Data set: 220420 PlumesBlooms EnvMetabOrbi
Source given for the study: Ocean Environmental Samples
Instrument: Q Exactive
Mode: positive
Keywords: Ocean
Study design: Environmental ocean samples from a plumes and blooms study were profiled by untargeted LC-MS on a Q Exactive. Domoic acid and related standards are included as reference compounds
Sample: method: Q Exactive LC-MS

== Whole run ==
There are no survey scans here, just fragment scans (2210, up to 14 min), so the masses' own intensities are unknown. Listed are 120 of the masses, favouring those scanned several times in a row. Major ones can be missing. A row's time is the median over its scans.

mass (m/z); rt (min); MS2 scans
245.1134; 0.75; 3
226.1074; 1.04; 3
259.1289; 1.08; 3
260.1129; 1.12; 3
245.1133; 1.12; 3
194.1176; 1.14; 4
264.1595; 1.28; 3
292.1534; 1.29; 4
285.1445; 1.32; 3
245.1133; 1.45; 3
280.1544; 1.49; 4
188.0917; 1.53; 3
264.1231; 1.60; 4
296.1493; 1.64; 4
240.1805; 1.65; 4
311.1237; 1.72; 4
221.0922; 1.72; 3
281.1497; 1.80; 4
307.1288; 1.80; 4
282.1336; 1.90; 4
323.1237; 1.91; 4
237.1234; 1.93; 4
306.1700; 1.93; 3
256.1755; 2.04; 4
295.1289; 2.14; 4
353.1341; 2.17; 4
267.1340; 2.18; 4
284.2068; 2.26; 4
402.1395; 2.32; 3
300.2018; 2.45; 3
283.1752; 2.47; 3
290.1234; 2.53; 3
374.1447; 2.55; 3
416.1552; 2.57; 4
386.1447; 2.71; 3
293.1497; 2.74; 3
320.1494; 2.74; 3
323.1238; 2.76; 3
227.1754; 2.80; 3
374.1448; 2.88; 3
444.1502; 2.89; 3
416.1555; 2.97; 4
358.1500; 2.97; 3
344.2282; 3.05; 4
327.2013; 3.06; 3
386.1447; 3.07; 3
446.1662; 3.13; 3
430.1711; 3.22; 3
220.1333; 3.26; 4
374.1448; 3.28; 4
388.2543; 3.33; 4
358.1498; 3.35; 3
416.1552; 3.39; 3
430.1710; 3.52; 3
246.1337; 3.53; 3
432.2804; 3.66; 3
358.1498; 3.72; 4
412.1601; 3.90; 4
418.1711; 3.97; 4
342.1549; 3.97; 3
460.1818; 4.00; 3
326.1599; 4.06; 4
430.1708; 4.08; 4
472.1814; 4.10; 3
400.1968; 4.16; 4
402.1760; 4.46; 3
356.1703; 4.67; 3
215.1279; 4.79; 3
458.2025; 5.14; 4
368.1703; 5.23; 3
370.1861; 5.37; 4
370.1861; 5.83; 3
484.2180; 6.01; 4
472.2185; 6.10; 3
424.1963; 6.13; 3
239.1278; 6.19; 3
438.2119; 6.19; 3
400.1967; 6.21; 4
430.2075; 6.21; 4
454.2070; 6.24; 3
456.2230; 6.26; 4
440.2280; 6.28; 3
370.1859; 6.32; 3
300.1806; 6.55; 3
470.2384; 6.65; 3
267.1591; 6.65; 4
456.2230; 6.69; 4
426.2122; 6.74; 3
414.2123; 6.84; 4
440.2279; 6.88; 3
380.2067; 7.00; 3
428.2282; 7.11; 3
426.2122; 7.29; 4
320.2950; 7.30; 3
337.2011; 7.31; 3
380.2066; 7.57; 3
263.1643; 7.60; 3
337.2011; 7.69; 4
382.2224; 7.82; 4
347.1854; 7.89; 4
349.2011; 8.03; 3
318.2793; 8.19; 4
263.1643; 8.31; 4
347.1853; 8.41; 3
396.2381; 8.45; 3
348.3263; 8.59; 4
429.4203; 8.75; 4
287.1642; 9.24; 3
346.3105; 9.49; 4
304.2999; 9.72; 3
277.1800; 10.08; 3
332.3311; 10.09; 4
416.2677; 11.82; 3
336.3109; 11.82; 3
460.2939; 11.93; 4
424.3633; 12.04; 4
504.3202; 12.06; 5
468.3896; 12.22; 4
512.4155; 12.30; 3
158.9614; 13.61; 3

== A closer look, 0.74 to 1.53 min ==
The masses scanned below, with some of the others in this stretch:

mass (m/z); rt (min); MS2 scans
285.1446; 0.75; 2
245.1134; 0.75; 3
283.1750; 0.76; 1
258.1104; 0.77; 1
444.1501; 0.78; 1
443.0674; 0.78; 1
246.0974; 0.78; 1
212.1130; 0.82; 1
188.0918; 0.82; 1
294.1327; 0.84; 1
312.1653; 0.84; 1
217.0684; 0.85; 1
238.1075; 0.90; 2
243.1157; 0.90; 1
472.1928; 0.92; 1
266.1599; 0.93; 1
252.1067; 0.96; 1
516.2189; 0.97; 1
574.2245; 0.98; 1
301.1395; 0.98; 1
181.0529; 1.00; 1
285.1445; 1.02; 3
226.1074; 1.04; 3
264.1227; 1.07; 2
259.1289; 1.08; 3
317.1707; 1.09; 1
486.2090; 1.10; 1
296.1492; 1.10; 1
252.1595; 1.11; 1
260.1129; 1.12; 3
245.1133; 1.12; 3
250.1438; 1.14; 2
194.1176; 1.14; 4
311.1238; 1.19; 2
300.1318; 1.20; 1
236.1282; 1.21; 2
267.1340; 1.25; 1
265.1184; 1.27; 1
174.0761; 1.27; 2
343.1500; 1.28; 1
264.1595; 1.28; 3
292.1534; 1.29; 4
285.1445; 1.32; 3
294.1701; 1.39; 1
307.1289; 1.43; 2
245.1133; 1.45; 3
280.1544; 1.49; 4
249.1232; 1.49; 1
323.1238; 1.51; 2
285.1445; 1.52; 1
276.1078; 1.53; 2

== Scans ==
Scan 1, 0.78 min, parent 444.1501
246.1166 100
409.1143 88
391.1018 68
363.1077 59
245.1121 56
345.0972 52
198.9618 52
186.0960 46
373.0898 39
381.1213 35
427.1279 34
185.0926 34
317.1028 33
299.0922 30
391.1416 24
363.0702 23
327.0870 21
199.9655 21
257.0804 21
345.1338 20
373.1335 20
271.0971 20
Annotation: Best ion formula, uncertain: C19H26NO11+. This spectrum alone may not be enough to confirm it.
Peak formulas, by exact mass:
271.0971 = C16H15O4+
299.0922 = C17H15O5+
317.1028 = C17H17O6+
327.0870 = C18H15O6+
345.0972 = C18H17O7+
363.0702 = C17H15O9+
363.1077 = C18H19O8+
391.1018 = C19H19O9+
409.1143 = C19H21O10+

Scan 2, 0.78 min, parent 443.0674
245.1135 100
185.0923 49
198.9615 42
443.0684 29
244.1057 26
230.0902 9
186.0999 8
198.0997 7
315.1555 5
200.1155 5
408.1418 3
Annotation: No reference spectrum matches. Formula candidates: C18H20ClN2O7S+, score 0.41.

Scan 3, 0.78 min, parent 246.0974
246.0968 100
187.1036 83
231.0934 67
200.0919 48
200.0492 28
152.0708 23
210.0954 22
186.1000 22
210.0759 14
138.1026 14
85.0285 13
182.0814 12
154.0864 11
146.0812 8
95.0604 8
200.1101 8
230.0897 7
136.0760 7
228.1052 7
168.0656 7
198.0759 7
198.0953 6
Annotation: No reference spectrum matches. No formula scored well. Neutral losses: 2 H2O to 210.0759, CH2O2 to 200.0919, CH2O2 + H2O to 182.0814. Low-mass fragments fit 168.0656 C8H10NO3+, 154.0864 C8H12NO2+, 152.0708 C8H10NO2+, 146.0812 C6H12NO3+, 138.1026 C7H12N3+, 136.0760 C8H10NO+, 95.0604 C5H7N2+, 85.0285 C4H5O2+.

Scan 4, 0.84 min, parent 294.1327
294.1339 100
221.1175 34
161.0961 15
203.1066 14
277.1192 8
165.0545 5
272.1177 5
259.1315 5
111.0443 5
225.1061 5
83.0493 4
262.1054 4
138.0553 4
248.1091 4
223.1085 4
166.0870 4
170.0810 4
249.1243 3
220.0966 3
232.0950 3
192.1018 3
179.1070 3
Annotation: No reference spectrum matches. No formula scored well. Neutral losses: CH4O to 262.1054. Low-mass fragments fit 170.0810 C8H12NO3+, 138.0553 C7H8NO2+, 111.0443 C6H7O2+, 83.0493 C5H7O+.

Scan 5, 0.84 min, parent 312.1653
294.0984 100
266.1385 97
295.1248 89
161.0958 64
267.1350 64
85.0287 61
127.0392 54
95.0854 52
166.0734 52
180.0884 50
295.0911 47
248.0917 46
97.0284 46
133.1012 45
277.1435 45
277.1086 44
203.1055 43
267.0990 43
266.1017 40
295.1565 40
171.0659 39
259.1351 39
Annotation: Best ion formula, uncertain: C12H26NO8+. Another ion of the same compound would help confirm this.

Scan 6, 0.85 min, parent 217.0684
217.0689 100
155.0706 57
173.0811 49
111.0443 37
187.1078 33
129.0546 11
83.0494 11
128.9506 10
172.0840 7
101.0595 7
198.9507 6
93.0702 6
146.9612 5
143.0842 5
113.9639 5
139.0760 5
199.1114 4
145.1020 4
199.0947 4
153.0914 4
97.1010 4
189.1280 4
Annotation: Ion C7H14NaO6+, likely [M+Na]+ of C7H14O6; structure open.

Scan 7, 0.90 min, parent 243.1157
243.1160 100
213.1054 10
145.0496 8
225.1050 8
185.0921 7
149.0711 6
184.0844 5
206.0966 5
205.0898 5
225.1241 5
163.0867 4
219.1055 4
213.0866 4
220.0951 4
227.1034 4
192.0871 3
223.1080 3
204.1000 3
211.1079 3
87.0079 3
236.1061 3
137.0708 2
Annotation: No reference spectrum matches. No formula scored well. Neutral losses: H2O to 225.1050, CH2O to 213.1054. Low-mass fragments fit 137.0708 C7H9N2O+.

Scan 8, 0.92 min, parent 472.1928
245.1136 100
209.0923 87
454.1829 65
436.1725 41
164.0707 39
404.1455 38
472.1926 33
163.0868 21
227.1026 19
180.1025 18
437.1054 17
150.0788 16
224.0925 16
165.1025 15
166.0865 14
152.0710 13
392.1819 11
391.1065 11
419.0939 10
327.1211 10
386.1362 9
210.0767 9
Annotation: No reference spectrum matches. Formula candidates: C20H30N3O10+, score 0.84. If right, neutral C20H29N3O10, [M+H]+. Assuming C20H30N3O10+: peaks explained: 454.1829 C20H28N3O9+, 436.1725 C20H26N3O8+, 404.1455 C19H22N3O7+, 392.1819 C19H26N3O6+, 245.1136 C10H17N2O5+, 227.1026 C10H15N2O4+, 224.0925 C11H14NO4+, 210.0767 C10H12NO4+, 209.0923 C10H13N2O3+, 180.1025 C10H14NO2+, 166.0865 C9H12NO2+, 165.1025 C9H13N2O+, 164.0707 C9H10NO2+, 163.0868 C9H11N2O+, 152.0710 C8H10NO2+. Neutral losses: H2O to 454.1829, 2 H2O to 436.1725.

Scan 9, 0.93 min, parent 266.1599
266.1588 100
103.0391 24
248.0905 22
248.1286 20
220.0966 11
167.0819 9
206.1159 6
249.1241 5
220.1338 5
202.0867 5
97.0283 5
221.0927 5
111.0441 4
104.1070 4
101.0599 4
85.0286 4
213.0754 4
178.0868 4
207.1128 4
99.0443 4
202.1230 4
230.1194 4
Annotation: Best ion formula, uncertain: C11H24NO6+. A better scan would help confirm this.

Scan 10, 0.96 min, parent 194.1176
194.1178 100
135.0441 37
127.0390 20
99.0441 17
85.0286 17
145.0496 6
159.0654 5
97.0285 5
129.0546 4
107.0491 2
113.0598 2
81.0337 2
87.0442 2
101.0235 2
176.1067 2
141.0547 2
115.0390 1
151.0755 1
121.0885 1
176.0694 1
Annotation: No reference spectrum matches. No formula scored well. Neutral losses: C3H9N to 135.0441. Low-mass fragments fit 113.0598 C6H9O2+, 107.0491 C7H7O+, 99.0441 C5H7O2+, 97.0285 C5H5O2+, 85.0286 C4H5O2+, 81.0337 C5H5O+.

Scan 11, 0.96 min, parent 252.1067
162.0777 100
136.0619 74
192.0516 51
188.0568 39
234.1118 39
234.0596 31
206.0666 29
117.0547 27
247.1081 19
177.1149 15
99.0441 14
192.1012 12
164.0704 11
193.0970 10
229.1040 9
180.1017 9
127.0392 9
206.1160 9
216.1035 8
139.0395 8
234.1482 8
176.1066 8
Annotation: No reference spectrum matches. No formula scored well. Low-mass fragments fit 117.0547 C5H9O3+, 99.0441 C5H7O2+.

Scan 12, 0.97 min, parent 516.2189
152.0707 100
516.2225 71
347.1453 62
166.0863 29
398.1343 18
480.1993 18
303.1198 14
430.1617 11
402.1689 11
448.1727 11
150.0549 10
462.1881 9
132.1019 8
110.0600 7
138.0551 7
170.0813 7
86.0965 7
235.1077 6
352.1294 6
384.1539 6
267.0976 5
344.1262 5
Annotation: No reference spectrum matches. Formula candidates: C22H34N3O11+, score 0.23. Low-mass fragments fit 170.0813 C8H12NO3+, 166.0863 C9H12NO2+, 152.0707 C8H10NO2+, 138.0551 C7H8NO2+, 132.1019 C6H14NO2+, 110.0600 C6H8NO+, 86.0965 C5H12N+.

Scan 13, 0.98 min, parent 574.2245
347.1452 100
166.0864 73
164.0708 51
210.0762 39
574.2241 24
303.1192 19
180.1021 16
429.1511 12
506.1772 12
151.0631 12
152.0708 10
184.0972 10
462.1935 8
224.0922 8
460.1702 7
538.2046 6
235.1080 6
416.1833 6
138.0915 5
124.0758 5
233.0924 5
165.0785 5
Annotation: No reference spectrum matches. Formula candidates: C24H36N3O13+, score 0.18. Low-mass fragments fit 166.0864 C9H12NO2+, 152.0708 C8H10NO2+, 138.0915 C8H12NO+, 124.0758 C7H10NO+.

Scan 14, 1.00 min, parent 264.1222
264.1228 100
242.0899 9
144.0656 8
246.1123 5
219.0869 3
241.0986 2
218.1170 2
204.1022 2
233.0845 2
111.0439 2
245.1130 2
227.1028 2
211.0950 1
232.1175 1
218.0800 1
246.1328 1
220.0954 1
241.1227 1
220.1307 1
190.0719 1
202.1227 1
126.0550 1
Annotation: Best ion formula, uncertain: C14H18NO4+. A better scan would help confirm this.

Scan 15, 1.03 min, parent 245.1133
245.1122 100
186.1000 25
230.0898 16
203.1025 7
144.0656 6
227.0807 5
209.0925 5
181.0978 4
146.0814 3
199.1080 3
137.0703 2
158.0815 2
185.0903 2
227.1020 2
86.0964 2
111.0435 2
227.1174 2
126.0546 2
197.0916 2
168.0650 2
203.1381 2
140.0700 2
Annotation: [M+H]+ of C10H16N2O5; best candidate, uncertain: Palythine, COC1=C(N)CC(O)(CO)CC1=NCC(=O)O.
Peak formulas, by exact mass:
86.0964 = C5H12N+
111.0435 = C6H7O2+
126.0546 = C6H8NO2+
137.0703 = C7H9N2O+
140.0700 = C7H10NO2+
144.0656 = C6H10NO3+
146.0814 = C6H12NO3+
158.0815 = C7H12NO3+
168.0650 = C8H10NO3+
181.0978 = C9H13N2O2+
197.0916 = C9H13N2O3+
199.1080 = C9H15N2O3+
203.1025 = C8H15N2O4+
209.0925 = C10H13N2O3+
227.1020 = C10H15N2O4+
230.0898 = C9H14N2O5+•
245.1122 = C10H17N2O5+ precursor
Possible structures for C10H16N2O5 [M+H]+ (probability):
Palythine, COC1=C(N)CC(O)(CO)CC1=NCC(=O)O, p=0.50
something else, p=0.50

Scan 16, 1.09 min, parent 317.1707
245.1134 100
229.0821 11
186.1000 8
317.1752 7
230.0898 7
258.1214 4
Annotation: Ion C14H25N2O6+, likely [M+H]+ of C14H24N2O6; structure open. Class: Carboxylic acids and derivatives.
Peak formulas, by exact mass:
229.0821 = C9H13N2O5+
245.1134 = C10H17N2O5+

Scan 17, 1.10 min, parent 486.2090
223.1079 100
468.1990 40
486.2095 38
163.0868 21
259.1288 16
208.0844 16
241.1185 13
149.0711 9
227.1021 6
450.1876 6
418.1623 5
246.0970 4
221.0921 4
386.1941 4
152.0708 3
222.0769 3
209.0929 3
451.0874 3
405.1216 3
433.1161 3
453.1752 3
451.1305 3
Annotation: Best ion formula, uncertain: C21H32N3O10+.
Peak formulas, by exact mass:
149.0711 = C8H9N2O+
163.0868 = C9H11N2O+
208.0844 = C10H12N2O3+•
221.0921 = C11H13N2O3+
223.1079 = C11H15N2O3+
227.1021 = C10H15N2O4+
241.1185 = C11H17N2O4+
246.0970 = C10H16NO6+
259.1288 = C11H19N2O5+
418.1623 = C20H24N3O7+
450.1876 = C21H28N3O8+
468.1990 = C21H30N3O9+
486.2095 = C21H32N3O10+ precursor

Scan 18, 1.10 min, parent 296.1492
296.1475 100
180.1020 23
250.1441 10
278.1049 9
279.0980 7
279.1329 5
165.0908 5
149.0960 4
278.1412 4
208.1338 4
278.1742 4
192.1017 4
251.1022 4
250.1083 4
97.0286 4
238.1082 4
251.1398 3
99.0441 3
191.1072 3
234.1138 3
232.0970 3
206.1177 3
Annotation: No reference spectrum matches. No formula scored well. Neutral losses: CH2O2 to 250.1441, C2H6O to 250.1083. Low-mass fragments fit 149.0960 C10H13O+, 99.0441 C5H7O2+, 97.0286 C5H5O2+.

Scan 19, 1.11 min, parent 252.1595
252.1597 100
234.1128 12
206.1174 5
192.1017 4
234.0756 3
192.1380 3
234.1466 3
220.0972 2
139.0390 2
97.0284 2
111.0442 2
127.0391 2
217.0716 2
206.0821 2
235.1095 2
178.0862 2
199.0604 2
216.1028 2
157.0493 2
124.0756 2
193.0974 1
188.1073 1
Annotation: Best ion formula, uncertain: C14H22NO3+.

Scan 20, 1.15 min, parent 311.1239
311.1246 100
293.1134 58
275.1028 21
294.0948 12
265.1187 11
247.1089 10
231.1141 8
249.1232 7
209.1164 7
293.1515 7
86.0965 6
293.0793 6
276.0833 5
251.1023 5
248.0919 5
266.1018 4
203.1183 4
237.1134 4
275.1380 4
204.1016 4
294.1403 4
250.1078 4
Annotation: Ion C14H19N2O6+, likely [M+H]+ of C14H18N2O6; structure open.
Peak formulas, by exact mass:
86.0965 = C5H12N+
203.1183 = C12H15N2O+
204.1016 = C12H14NO2+
209.1164 = C12H17O3+
248.0919 = C13H14NO4+
249.1232 = C13H17N2O3+
250.1078 = C13H16NO4+
251.1023 = C12H15N2O4+
265.1187 = C13H17N2O4+
266.1018 = C13H16NO5+
275.1028 = C14H15N2O4+
293.1134 = C14H17N2O5+
311.1246 = C14H19N2O6+ precursor

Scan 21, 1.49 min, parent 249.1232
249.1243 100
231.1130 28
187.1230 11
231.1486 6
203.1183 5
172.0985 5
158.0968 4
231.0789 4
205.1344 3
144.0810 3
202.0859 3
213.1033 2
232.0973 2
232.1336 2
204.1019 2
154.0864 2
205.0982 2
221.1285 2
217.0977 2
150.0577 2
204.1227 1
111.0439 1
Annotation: Composition C13H17N2O3+; not identified further.
Peak formulas, by exact mass:
111.0439 = C6H7O2+
144.0810 = C10H10N+
154.0864 = C8H12NO2+
158.0968 = C11H12N+
187.1230 = C12H15N2+
202.0859 = C12H12NO2+
203.1183 = C12H15N2O+
204.1019 = C12H14NO2+
205.0982 = C11H13N2O2+
205.1344 = C12H17N2O+
213.1033 = C13H13N2O+
217.0977 = C12H13N2O2+
221.1285 = C12H17N2O2+
231.1130 = C13H15N2O2+
232.0973 = C13H14NO3+
249.1243 = C13H17N2O3+ precursor

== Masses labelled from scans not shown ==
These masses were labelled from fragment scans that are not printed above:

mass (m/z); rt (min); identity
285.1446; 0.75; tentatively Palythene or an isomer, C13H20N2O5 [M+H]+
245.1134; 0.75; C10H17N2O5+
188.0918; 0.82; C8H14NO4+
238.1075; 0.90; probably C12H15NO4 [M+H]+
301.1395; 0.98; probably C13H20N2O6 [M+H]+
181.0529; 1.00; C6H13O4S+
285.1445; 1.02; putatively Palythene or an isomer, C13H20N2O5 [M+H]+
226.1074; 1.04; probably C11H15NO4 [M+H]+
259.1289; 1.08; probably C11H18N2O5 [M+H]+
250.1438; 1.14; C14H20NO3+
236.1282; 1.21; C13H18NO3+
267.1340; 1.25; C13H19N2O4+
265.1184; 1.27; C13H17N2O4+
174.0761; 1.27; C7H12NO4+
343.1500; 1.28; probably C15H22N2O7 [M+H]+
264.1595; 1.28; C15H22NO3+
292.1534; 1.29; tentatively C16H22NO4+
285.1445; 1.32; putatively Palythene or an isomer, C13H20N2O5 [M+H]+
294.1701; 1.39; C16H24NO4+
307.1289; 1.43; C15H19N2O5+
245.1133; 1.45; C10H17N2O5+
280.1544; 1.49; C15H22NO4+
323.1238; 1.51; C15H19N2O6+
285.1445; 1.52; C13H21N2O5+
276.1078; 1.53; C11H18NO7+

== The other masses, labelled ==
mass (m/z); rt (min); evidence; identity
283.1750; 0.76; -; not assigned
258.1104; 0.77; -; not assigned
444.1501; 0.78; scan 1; tentatively C19H26NO11+
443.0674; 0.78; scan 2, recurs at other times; not assigned (perhaps background, or a peak's tail)
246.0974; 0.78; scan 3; not assigned
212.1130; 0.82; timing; probably [M+NH4]+ of the molecule that gives 217.0684 (C7H14O6)
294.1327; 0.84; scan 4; not assigned
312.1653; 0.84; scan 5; tentatively C12H26NO8+
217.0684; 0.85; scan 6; probably C7H14O6 [M+Na]+
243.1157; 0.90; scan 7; not assigned
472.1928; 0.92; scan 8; not assigned
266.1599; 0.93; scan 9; tentatively C11H24NO6+
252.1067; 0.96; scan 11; not assigned
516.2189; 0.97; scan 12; not assigned
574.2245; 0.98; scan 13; not assigned
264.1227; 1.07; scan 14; tentatively C14H18NO4+
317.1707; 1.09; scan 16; probably C14H24N2O6 [M+H]+
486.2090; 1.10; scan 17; tentatively C21H32N3O10+
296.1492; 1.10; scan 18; not assigned
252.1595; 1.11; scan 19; tentatively C14H22NO3+
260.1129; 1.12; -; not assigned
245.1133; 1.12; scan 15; tentatively Palythine, C10H16N2O5 [M+H]+
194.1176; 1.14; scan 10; not assigned
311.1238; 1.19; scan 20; probably C14H18N2O6 [M+H]+
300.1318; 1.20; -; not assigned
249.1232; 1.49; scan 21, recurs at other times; C13H17N2O3+ (perhaps background, or a peak's tail)

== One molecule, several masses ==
- At 0.85 min, 2 masses probably come from one molecule, C7H14O6: 217.0684 [M+Na]+ and 212.1130 [M+NH4]+.